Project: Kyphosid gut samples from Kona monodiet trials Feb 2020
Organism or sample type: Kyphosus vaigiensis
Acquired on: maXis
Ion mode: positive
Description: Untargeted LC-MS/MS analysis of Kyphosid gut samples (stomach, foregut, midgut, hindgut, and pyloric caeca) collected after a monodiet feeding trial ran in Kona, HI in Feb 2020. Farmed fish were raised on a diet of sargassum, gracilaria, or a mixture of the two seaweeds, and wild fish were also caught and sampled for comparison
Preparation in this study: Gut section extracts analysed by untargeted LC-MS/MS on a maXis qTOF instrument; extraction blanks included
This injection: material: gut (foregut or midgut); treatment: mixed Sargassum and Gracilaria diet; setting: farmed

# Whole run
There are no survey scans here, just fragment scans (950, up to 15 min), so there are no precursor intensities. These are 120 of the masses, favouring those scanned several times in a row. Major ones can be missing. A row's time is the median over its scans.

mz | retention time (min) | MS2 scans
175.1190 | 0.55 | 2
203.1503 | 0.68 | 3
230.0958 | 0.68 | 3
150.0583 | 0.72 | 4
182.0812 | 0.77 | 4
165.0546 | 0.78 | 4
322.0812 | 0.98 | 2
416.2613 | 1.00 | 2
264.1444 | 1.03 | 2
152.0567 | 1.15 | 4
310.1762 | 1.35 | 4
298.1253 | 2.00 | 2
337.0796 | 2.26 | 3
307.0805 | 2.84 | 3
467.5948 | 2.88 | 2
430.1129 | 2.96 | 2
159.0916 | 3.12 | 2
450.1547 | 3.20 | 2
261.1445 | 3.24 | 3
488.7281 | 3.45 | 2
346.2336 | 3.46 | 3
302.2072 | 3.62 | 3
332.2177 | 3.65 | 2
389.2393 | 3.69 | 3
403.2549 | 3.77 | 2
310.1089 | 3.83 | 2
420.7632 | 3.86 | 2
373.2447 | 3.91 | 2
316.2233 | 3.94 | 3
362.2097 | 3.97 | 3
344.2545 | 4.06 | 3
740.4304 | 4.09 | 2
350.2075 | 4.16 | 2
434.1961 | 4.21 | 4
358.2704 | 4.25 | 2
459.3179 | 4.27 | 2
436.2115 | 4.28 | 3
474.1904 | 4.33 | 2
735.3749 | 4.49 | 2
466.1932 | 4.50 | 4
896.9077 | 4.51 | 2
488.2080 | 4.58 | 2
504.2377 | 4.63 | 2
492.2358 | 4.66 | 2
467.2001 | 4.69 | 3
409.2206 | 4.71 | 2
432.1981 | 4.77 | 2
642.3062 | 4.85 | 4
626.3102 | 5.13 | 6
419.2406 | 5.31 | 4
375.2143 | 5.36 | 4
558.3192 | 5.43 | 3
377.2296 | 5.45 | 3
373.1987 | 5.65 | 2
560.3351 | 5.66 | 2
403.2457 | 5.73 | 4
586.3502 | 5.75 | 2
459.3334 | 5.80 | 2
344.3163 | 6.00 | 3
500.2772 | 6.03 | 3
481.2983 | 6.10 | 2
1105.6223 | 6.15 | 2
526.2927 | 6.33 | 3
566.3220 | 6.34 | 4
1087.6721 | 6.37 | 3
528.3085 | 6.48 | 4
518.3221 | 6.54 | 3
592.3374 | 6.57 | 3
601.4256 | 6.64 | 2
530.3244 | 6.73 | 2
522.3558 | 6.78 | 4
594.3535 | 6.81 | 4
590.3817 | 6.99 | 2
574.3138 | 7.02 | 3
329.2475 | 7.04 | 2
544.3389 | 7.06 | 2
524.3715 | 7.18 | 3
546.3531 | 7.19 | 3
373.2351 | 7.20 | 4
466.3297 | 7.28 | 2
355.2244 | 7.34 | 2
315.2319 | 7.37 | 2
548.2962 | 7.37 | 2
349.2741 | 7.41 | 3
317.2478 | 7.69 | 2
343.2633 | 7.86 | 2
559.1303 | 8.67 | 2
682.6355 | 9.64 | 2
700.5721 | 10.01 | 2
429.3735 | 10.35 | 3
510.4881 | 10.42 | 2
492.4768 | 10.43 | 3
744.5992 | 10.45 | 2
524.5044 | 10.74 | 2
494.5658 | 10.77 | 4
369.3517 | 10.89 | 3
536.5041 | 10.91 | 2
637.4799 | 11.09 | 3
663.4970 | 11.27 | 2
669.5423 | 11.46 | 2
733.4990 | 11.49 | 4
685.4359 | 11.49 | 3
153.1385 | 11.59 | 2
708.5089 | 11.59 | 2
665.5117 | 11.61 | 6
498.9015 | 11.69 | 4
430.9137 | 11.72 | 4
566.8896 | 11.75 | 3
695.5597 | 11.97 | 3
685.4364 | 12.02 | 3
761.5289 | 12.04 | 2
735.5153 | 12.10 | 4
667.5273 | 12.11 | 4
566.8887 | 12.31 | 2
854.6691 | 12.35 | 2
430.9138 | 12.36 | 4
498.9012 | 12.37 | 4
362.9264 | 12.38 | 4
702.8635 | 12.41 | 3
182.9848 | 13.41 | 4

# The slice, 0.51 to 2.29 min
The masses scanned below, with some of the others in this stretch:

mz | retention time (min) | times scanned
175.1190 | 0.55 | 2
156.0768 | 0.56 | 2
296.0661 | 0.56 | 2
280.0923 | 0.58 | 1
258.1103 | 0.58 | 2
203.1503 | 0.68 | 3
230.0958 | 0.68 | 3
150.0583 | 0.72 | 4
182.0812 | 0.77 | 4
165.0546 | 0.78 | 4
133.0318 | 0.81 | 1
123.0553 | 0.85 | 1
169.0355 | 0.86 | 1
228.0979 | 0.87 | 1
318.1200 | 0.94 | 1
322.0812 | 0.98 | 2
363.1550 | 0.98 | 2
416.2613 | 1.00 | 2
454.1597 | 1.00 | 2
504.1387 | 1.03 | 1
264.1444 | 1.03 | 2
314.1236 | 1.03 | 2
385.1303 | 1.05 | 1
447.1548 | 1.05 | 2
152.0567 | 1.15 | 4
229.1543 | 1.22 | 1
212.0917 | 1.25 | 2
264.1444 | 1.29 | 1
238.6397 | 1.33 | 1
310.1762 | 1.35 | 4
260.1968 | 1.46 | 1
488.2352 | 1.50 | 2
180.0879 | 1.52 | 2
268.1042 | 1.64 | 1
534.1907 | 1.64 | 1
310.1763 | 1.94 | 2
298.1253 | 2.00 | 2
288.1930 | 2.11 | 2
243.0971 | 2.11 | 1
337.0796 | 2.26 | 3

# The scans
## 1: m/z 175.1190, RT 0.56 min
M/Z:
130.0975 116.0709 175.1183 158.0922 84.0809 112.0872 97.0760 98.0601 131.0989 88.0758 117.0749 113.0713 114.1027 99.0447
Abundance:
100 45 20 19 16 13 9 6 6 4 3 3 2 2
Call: [M+H]+ of C6H14N4O2: Arginine, NC(N)=NCCCC(N)C(=O)O. Class: Carboxylic acids and derivatives.
Peak formulas, by exact mass:
  84.0809 C5H10N+
  97.0760 C5H9N2+
  98.0601 C5H8NO+
  112.0872 C5H10N3+
  116.0709 C5H10NO2+
  130.0975 C5H12N3O+
  158.0922 C6H12N3O2+
  175.1183 precursor
Candidates for C6H14N4O2 [M+H]+, with the chance of each:
  Arginine, NC(N)=NCCCC(N)C(=O)O 0.90
  something else 0.10

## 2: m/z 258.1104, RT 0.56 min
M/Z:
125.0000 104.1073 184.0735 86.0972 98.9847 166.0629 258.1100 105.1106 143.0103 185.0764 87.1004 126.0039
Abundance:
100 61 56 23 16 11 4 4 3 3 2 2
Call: Level 2: Glycero-3-phosphocholine | C8H20NO6P | [M+H]+ | C[N+](C)(C)CCOP(=O)([O-])OCC(O)CO A positional isomer or stereoisomer could give the same spectrum.
Peak formulas, by exact mass:
  86.0972 C5H12N+
  98.9847 H4O4P+
  104.1073 C5H14NO+ choline
  125.0000 C2H6O4P+
  166.0629 C5H13NO3P+
  184.0735 C5H15NO4P+ phosphocholine head group
  258.1100 precursor

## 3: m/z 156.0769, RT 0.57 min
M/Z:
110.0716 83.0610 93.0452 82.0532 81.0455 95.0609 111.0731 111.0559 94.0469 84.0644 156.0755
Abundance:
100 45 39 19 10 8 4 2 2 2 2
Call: histidine, C6H9N3O2, [M+H]+, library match (level 2). SMILES NC(Cc1cnc[nH]1)C(=O)O Regioisomers cannot be ruled out by MS2. (Carboxylic acids and derivatives).
Peak formulas, by exact mass:
  81.0455 C4H5N2+
  83.0610 C4H7N2+
  93.0452 C5H5N2+
  95.0609 C5H7N2+
  110.0716 C5H8N3+ histidine immonium
  111.0559 C5H7N2O+
  156.0755 precursor

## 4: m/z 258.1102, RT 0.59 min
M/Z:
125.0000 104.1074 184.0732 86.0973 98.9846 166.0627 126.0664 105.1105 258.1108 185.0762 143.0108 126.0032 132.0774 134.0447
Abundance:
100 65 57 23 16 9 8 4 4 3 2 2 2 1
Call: [M+H]+, C8H20NO6P, C(OP(=O)([O-])OCC[N+](C)(C)C)C(O)CO, Glycero-3-phosphocholine [level 2]. Belongs to Glycerophospholipids.
Peak formulas, by exact mass:
  86.0973 C5H12N+
  98.9846 H4O4P+
  104.1074 C5H14NO+ choline
  125.0000 C2H6O4P+
  166.0627 C5H13NO3P+
  184.0732 C5H15NO4P+ phosphocholine head group
  258.1108 precursor

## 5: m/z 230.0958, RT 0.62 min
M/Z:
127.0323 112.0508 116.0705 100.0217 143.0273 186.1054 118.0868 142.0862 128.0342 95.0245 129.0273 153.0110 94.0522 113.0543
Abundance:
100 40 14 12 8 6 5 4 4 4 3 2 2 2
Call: Composition C9H16N3O2S+; not identified further. Class: Carboxylic acids and derivatives.
Peak formulas, by exact mass:
  100.0217 C4H6NS+
  112.0508 C4H6N3O+
  116.0705 C5H10NO2+
  118.0868 C5H12NO2+
  127.0323 C5H7N2S+
  142.0862 C7H12NO2+
  143.0273 C5H7N2OS+
  186.1054 C8H16N3S+

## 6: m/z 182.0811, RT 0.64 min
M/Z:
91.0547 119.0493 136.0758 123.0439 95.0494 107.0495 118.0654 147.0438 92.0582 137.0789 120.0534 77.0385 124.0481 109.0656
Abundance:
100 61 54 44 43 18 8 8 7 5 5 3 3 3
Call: C9H11NO3, seen as [M+H]+. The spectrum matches Tyrosine, NC(Cc1ccc(O)cc1)C(=O)O (MSI level 2). Compound class: Carboxylic acids and derivatives.
Peak formulas, by exact mass:
  77.0385 C6H5+ phenyl
  91.0547 C7H7+ benzyl/tropylium
  95.0494 C6H7O+
  107.0495 C7H7O+ hydroxybenzyl
  109.0656 C7H9O+
  118.0654 C8H8N+
  119.0493 C8H7O+
  123.0439 C7H7O2+
  136.0758 C8H10NO+ tyrosine immonium
  147.0438 C9H7O2+

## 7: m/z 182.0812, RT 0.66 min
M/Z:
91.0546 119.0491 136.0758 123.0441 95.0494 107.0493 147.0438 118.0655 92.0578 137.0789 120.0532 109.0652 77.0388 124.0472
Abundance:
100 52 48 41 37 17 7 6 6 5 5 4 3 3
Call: C9H11NO3, seen as [M+H]+. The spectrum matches Tyrosine, c1(O)ccc(CC(N)C(=O)O)cc1 (MSI level 2).
Peak formulas, by exact mass:
  77.0388 C6H5+ phenyl
  91.0546 C7H7+ benzyl/tropylium
  95.0494 C6H7O+
  107.0493 C7H7O+ hydroxybenzyl
  109.0652 C7H9O+
  118.0655 C8H8N+
  119.0491 C8H7O+
  123.0441 C7H7O2+
  136.0758 C8H10NO+ tyrosine immonium
  147.0438 C9H7O2+

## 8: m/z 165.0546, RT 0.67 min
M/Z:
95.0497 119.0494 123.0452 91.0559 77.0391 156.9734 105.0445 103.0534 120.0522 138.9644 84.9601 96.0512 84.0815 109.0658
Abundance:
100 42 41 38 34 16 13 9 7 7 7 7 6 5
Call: Composition C9H9O3+; not identified further. This ion alone may not settle the call.
Peak formulas, by exact mass:
  77.0391 C6H5+
  95.0497 C6H7O+
  103.0534 C8H7+
  109.0658 C7H9O+
  119.0494 C8H7O+

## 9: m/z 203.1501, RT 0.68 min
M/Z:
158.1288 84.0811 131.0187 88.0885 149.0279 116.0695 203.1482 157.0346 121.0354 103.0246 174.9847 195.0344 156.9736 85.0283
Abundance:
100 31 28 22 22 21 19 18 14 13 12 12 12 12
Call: Tentative composition C8H19N4O2+. The call may need more than this one scan.
Peak formulas, by exact mass:
  84.0811 C5H10N+
  85.0283 C4H5O2+
  158.1288 C7H16N3O+
  203.1482 precursor
Candidates for C8H18N4O2 [M+H]+, with the chance of each:
  Symmetric dimethylarginine, CN=C(NC)NCCCC(N)C(=O)O 0.28
  something else 0.72

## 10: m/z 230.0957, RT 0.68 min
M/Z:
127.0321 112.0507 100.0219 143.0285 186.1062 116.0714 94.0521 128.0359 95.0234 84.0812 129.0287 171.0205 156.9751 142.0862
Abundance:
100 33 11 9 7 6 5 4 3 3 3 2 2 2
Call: [M+H]+ of C9H15N3O2S. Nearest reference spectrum Ergothioneine, C[N+](C)(C)C(Cc1c[nH]c(=S)[nH]1)C(=O)[O-]; the fit is partial, so an isomer is as likely.
Peak formulas, by exact mass:
  100.0219 C4H6NS+
  127.0321 C5H7N2S+
  186.1062 C8H16N3S+

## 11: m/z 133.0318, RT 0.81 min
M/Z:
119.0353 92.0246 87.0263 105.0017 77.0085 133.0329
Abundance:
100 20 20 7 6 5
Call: Composition C5H9O2S+; not identified further. This ion alone may not settle the call. Much of the strong signal is not assigned to this ion.

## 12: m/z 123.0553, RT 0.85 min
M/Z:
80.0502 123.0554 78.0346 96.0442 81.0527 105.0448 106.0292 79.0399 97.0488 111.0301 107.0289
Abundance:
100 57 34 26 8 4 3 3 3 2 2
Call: [M+H]+ of C6H6N2O: Nicotinamide, NC(=O)c1cccnc1. Class: Pyridines and derivatives.
Peak formulas, by exact mass:
  78.0346 C5H4N+
  80.0502 C5H6N+
  96.0442 C5H6NO+
  105.0448 C6H5N2+
  123.0554 precursor
Candidates for C6H6N2O [M+H]+, with the chance of each:
  Nicotinamide, NC(=O)c1cccnc1 0.91
  something else 0.09

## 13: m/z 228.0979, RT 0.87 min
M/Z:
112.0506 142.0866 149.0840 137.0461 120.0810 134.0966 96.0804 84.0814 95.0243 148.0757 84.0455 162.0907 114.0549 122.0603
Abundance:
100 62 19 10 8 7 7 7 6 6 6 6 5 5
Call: Likely Deoxycytidine, N=c1ccn(C2CC(O)C(CO)O2)c(O)n1 (C9H13N3O4, [M+H]+).
Peak formulas, by exact mass:
  84.0814 C5H10N+
  95.0243 C4H3N2O+
  96.0804 C6H10N+
  112.0506 C4H6N3O+
  120.0810 C8H10N+
  122.0603 C7H8NO+
  142.0866 C7H12NO2+
Candidates for C9H13N3O4 [M+H]+, with the chance of each:
  Deoxycytidine, N=c1ccn(C2CC(O)C(CO)O2)c(O)n1 0.81
  something else 0.19

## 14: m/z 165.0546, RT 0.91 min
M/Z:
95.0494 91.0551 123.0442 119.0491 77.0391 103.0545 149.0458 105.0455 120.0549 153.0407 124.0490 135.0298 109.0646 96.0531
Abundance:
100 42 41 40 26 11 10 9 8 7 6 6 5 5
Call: Composition C9H9O3+; not identified further.
Peak formulas, by exact mass:
  77.0391 C6H5+
  91.0551 C7H7+
  95.0494 C6H7O+
  103.0545 C8H7+
  109.0646 C7H9O+
  119.0491 C8H7O+
  123.0442 C7H7O2+

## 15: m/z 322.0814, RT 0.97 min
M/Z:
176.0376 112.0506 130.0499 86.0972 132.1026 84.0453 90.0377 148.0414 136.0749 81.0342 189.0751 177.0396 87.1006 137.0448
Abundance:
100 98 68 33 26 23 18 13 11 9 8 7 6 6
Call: By mass alone: 130.0499 C5H8NO3+, 112.0506 C4H6N3O+.

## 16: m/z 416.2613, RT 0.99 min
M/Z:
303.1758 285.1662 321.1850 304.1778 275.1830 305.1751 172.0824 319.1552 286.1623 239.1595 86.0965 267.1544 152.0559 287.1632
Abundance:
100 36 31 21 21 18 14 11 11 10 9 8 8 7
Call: By mass alone: 86.0965 C5H12N+.

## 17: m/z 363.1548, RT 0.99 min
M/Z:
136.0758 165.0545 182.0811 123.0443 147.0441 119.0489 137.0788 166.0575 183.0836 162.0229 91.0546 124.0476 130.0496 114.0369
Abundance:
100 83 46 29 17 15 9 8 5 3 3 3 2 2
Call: Composition C18H23N2O6+; not identified further. Class: Carboxylic acids and derivatives.
Peak formulas, by exact mass:
  119.0489 C8H7O+
  123.0443 C7H7O2+
  136.0758 C8H10NO+
  147.0441 C9H7O2+
  165.0545 C9H9O3+
  182.0811 C9H12NO3+

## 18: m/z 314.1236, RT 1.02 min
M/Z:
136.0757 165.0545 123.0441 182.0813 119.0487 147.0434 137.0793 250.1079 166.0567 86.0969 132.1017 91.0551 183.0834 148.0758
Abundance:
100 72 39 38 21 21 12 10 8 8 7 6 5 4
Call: Ion C14H20NO7+, likely [M+H]+ of C14H19NO7; structure open.
Peak formulas, by exact mass:
  86.0969 C5H12N+
  91.0551 C7H7+
  119.0487 C8H7O+
  123.0441 C7H7O2+
  132.1017 C6H14NO2+
  136.0757 C8H10NO+
  147.0434 C9H7O2+
  148.0758 C9H10NO+
  165.0545 C9H9O3+
  182.0813 C9H12NO3+
  250.1079 C13H16NO4+
Candidates for C14H19NO7 [M+H]+, with the chance of each:
  O=C(O)C(Cc1ccc(O)cc1)NC1OC(CO)C(O)C1O (in silico) 0.07
  O=C(O)C(Cc1ccc(O)cc1)NC1OCC(O)C(O)C1O (in silico) 0.05
  O=C(O)C(Cc1ccc(O)cc1)NCC1(O)OCC(O)C1O (in silico) 0.03
  something else 0.85

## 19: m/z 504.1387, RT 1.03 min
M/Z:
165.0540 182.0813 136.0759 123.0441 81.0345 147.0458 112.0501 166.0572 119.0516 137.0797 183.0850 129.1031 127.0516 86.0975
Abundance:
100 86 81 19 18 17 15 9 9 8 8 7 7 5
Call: By mass alone: 136.0759 C8H10NO+, 123.0441 C7H7O2+. Possible markers: 136.0759 (tyrosine immonium).

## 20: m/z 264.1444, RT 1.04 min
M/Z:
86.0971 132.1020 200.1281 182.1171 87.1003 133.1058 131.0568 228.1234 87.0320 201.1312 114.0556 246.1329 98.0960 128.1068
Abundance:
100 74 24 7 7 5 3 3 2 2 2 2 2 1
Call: Ion C11H22NO6+, likely [M+H]+ of C11H21NO6; structure open. Class: Carboxylic acids and derivatives.
Peak formulas, by exact mass:
  86.0971 C5H12N+
  132.1020 C6H14NO2+
  182.1171 C10H16NO2+
  200.1281 C10H18NO3+
Candidates for C11H21NO6 [M+H]+, with the chance of each:
  CC(C)CC(NCC(=O)C(O)C(O)CO)C(=O)O 0.08
  CC(C)CC(NC1OC(CO)C(O)C1O)C(=O)O (in silico) 0.03
  CC(C)CC(NC(=O)CC(O)C(O)CO)C(=O)O (in silico) 0.03
  something else 0.86

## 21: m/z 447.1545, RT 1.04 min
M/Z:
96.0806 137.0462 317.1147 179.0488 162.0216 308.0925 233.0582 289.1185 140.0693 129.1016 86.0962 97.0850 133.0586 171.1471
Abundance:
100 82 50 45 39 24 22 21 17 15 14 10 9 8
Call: Formula candidates: C17H27N4O8S+ 0.18. By mass alone: 137.0462 C5H5N4O+, 96.0806 C6H10N+, 86.0962 C5H12N+.

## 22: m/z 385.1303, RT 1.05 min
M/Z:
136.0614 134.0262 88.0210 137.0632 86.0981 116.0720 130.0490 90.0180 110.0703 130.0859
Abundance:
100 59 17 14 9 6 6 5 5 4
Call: Likely S-adenosylhomocysteine, Nc1ncnc2c1ncn2C1OC(CSCCC(N)C(=O)O)C(O)C1O (C14H20N6O5S, [M+H]+). Class: 5'-deoxyribonucleosides.
Peak formulas, by exact mass:
  88.0210 C3H6NS+
  90.0180 C2H4NO3+
  130.0859 C6H12NO2+
  134.0262 C4H8NO2S+
Candidates for C14H20N6O5S [M+H]+, with the chance of each:
  S-adenosylhomocysteine, Nc1ncnc2c1ncn2C1OC(CSCCC(N)C(=O)O)C(O)C1O 0.89
  something else 0.11

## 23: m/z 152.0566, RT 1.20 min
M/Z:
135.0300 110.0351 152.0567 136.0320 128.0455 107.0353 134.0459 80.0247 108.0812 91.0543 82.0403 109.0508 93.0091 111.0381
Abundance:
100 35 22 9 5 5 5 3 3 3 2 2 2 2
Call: guanine, C5H5N5O, [M+H]+, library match (level 2). SMILES c1(=O)nc(N)[nH]c2nc[nH]c12 Isomers are not excluded.
Peak formulas, by exact mass:
  109.0508 C4H5N4+
  110.0351 C4H4N3O+
  134.0459 C5H4N5+
  135.0300 C5H3N4O+
  152.0567 precursor

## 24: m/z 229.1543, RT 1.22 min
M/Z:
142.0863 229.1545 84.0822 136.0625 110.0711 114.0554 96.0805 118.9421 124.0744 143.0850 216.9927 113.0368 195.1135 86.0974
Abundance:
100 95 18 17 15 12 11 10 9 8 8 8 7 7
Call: Likely Tmap, CC(C(=O)N1CCCC1C(=O)[O-])[N+](C)(C)C (C11H21N2O3, [M]+). This scan alone may not settle the call.
Peak formulas, by exact mass:
  86.0974 C5H12N+
  96.0805 C6H10N+
  114.0554 C5H8NO2+
  142.0863 C7H12NO2+
  195.1135 C10H15N2O2+
  229.1545 precursor
Candidates for C11H20N2O3 [M]+, with the chance of each:
  Tmap, CC(C(=O)N1CCCC1C(=O)[O-])[N+](C)(C)C 0.72
  something else 0.28

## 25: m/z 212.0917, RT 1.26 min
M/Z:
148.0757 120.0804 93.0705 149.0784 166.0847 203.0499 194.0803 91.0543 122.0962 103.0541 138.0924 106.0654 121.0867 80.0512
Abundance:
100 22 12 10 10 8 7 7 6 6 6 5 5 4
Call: Ion C10H14NO4+, likely [M+H]+ of C10H13NO4; structure open.
Peak formulas, by exact mass:
  91.0543 C7H7+
  93.0705 C7H9+
  103.0541 C8H7+
  106.0654 C7H8N+
  120.0804 C8H10N+
  122.0962 C8H12N+
  148.0757 C9H10NO+

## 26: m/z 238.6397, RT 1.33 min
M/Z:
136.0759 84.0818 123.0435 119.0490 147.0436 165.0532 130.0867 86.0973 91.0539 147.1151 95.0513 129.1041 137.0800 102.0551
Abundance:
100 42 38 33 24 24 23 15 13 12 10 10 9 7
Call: Unassigned.

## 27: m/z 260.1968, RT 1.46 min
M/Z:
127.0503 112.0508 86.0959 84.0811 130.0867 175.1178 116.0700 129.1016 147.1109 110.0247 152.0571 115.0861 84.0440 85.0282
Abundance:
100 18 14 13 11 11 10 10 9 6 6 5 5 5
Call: Tentative composition C12H26N3O3+. The call may need more than this one scan.
Peak formulas, by exact mass:
  84.0440 C4H6NO+
  84.0811 C5H10N+
  85.0282 C4H5O2+
  86.0959 C5H12N+
  110.0247 C5H4NO2+
  112.0508 C4H6N3O+
  115.0861 C5H11N2O+
  116.0700 C5H10NO2+
  127.0503 C5H7N2O2+
  129.1016 C6H13N2O+
  130.0867 C6H12NO2+

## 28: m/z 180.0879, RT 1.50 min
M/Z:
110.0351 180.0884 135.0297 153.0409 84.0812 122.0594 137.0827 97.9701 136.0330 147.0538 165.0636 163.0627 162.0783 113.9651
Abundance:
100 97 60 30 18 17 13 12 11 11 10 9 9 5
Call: [M+H]+ of C7H9N5O; best candidate, uncertain: CN(C)c1nc2nc[nH]c2c(=O)[nH]1. Class: Imidazopyrimidines.
Peak formulas, by exact mass:
  84.0812 C5H10N+
  110.0351 C4H4N3O+
  135.0297 C5H3N4O+
  137.0827 C6H9N4+
  147.0538 C6H5N5+•
  162.0783 C7H8N5+
  165.0636 C6H7N5O+•
  180.0884 precursor
Candidates for C7H9N5O [M+H]+, with the chance of each:
  CN(C)c1nc2nc[nH]c2c(=O)[nH]1 0.51
  something else 0.49

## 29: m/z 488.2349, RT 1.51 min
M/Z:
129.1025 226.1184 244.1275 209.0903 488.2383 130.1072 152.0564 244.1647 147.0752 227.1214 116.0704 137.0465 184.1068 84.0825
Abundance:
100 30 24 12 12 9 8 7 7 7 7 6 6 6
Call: [M+H]+ of C20H33N5O9; a weak lead is Ac-SDKP, CC(=O)NC(CO)C(=O)NC(CC(=O)O)C(=O)NC(CCCCN)C(=O)N1CCCC1C(=O)O or something close to it. Class: Polypeptides.
Peak formulas, by exact mass:
  116.0704 C5H10NO2+
  129.1025 C6H13N2O+
  137.0465 C5H5N4O+
  152.0564 C5H6N5O+
  226.1184 C10H16N3O3+
  488.2383 precursor

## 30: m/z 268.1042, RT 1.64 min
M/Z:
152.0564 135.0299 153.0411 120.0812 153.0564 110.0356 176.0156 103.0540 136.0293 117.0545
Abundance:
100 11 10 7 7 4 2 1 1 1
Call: [M+H]+, C10H13N5O4, C1(CO)OC(n2cnc3c(=O)nc(N)[nH]c32)CC1O, 2'-Deoxyguanosine [level 2]. (Nucleosides, nucleotides, and analogues > Purine nucleosides).
Peak formulas, by exact mass:
  110.0356 C4H4N3O+
  117.0545 C5H9O3+
  135.0299 C5H3N4O+
  152.0564 C5H6N5O+ protonated guanine
  153.0411 C5H5N4O2+

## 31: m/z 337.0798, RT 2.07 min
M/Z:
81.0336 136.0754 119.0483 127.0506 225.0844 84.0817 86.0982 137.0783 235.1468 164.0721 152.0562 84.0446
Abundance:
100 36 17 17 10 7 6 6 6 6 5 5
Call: [M+H]+ of C11H17N2O8P; a weak lead is Cc1cn(C2CC(O)C(COP(=O)(O)CO)O2)c(=O)[nH]c1=O or something close to it.
Peak formulas, by exact mass:
  81.0336 C5H5O+
  84.0446 C4H6NO+
  84.0817 C5H10N+
  119.0483 C8H7O+
  127.0506 C5H7N2O2+
  136.0754 C8H10NO+
  152.0562 C4H10NO5+

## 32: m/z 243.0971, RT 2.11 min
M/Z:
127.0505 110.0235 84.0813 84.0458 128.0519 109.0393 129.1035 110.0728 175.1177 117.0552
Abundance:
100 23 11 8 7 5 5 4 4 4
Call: Likely Thymidine, Cc1cn(C2CC(O)C(CO)O2)c(=O)[nH]c1=O (C10H14N2O5, [M+H]+). Class: Pyrimidine nucleosides.
Peak formulas, by exact mass:
  84.0813 C5H10N+
  109.0393 C5H5N2O+
  110.0235 C5H4NO2+
  117.0552 C5H9O3+
  127.0505 C5H7N2O2+
Candidates for C10H14N2O5 [M+H]+, with the chance of each:
  Thymidine, Cc1cn(C2CC(O)C(CO)O2)c(=O)[nH]c1=O 0.76
  CC=C1C(=O)NC(=O)N1C1CC(O)C(CO)O1 0.04
  something else 0.20

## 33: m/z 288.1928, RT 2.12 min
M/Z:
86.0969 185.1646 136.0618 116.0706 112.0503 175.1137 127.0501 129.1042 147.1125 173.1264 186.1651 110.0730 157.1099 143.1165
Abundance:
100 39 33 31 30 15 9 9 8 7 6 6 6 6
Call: Tentative composition C13H26N3O4+.
Peak formulas, by exact mass:
  86.0969 C5H12N+
  112.0503 C4H6N3O+
  116.0706 C5H10NO2+
  127.0501 C5H7N2O2+
  147.1125 C6H15N2O2+
  185.1646 C10H21N2O+

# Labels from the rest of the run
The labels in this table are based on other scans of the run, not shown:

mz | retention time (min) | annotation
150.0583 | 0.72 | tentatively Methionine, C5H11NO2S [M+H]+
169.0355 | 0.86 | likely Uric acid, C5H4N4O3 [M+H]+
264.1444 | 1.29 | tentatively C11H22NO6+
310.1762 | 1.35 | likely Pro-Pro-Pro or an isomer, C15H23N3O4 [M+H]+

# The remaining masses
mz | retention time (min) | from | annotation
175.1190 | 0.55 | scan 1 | Arginine, C6H14N4O2 [M+H]+
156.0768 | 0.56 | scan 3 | putatively histidine, C6H9N3O2 [M+H]+
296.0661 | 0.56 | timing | probably [M+K]+ of the molecule that gives 258.1103 (putatively Glycero-3-phosphocholine)
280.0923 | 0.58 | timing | probably [M+Na]+ of the molecule that gives 258.1103 (putatively Glycero-3-phosphocholine)
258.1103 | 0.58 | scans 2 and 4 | putatively Glycero-3-phosphocholine, C8H20NO6P [M+H]+
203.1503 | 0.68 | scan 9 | tentatively C8H19N4O2+
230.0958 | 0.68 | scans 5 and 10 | tentatively Ergothioneine or an isomer, C9H15N3O2S [M+H]+
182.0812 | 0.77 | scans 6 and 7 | putatively Tyrosine, C9H11NO3 [M+H]+
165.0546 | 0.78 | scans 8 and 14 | probably C9H9O3+
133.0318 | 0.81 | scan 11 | probably C5H9O2S+ (the spectrum may be mixed)
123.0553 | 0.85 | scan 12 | Nicotinamide, C6H6N2O [M+H]+
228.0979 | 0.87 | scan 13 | likely Deoxycytidine, C9H13N3O4 [M+H]+
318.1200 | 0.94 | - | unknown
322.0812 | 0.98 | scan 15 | unknown
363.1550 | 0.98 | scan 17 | C18H23N2O6+
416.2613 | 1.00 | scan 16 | unknown
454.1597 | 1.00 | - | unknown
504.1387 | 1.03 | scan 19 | unknown
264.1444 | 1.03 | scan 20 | probably C11H21NO6 [M+H]+
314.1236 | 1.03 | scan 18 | probably C14H19NO7 [M+H]+
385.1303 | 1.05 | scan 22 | likely S-adenosylhomocysteine, C14H20N6O5S [M+H]+
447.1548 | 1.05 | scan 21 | unknown
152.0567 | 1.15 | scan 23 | putatively guanine, C5H5N5O [M+H]+
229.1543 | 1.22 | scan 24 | likely Tmap, C11H21N2O3 [M]+
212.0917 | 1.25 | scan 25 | probably C10H13NO4 [M+H]+
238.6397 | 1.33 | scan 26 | unknown
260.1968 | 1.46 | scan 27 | tentatively C12H26N3O3+
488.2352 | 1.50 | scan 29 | tentatively Ac-SDKP or an isomer, C20H33N5O9 [M+H]+
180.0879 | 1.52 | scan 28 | tentatively CN(C)c1nc2nc[nH]c2c(=O)[nH]1, C7H9N5O [M+H]+
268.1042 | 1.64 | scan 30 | putatively 2'-Deoxyguanosine, C10H13N5O4 [M+H]+
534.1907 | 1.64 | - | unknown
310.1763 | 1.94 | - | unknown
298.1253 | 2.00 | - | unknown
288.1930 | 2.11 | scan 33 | tentatively C13H26N3O4+
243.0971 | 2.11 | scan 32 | likely Thymidine, C10H14N2O5 [M+H]+
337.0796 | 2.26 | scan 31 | tentatively Cc1cn(C2CC(O)C(COP(=O)(O)CO)O2)c(=O)[nH]c1=O or an isomer, C11H17N2O8P [M+H]+

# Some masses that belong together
- At 0.58 min, 3 masses probably come from one molecule, putatively Glycero-3-phosphocholine (C8H20NO6P): 258.1103 [M+H]+, 280.0923 [M+Na]+ and 296.0661 [M+K]+.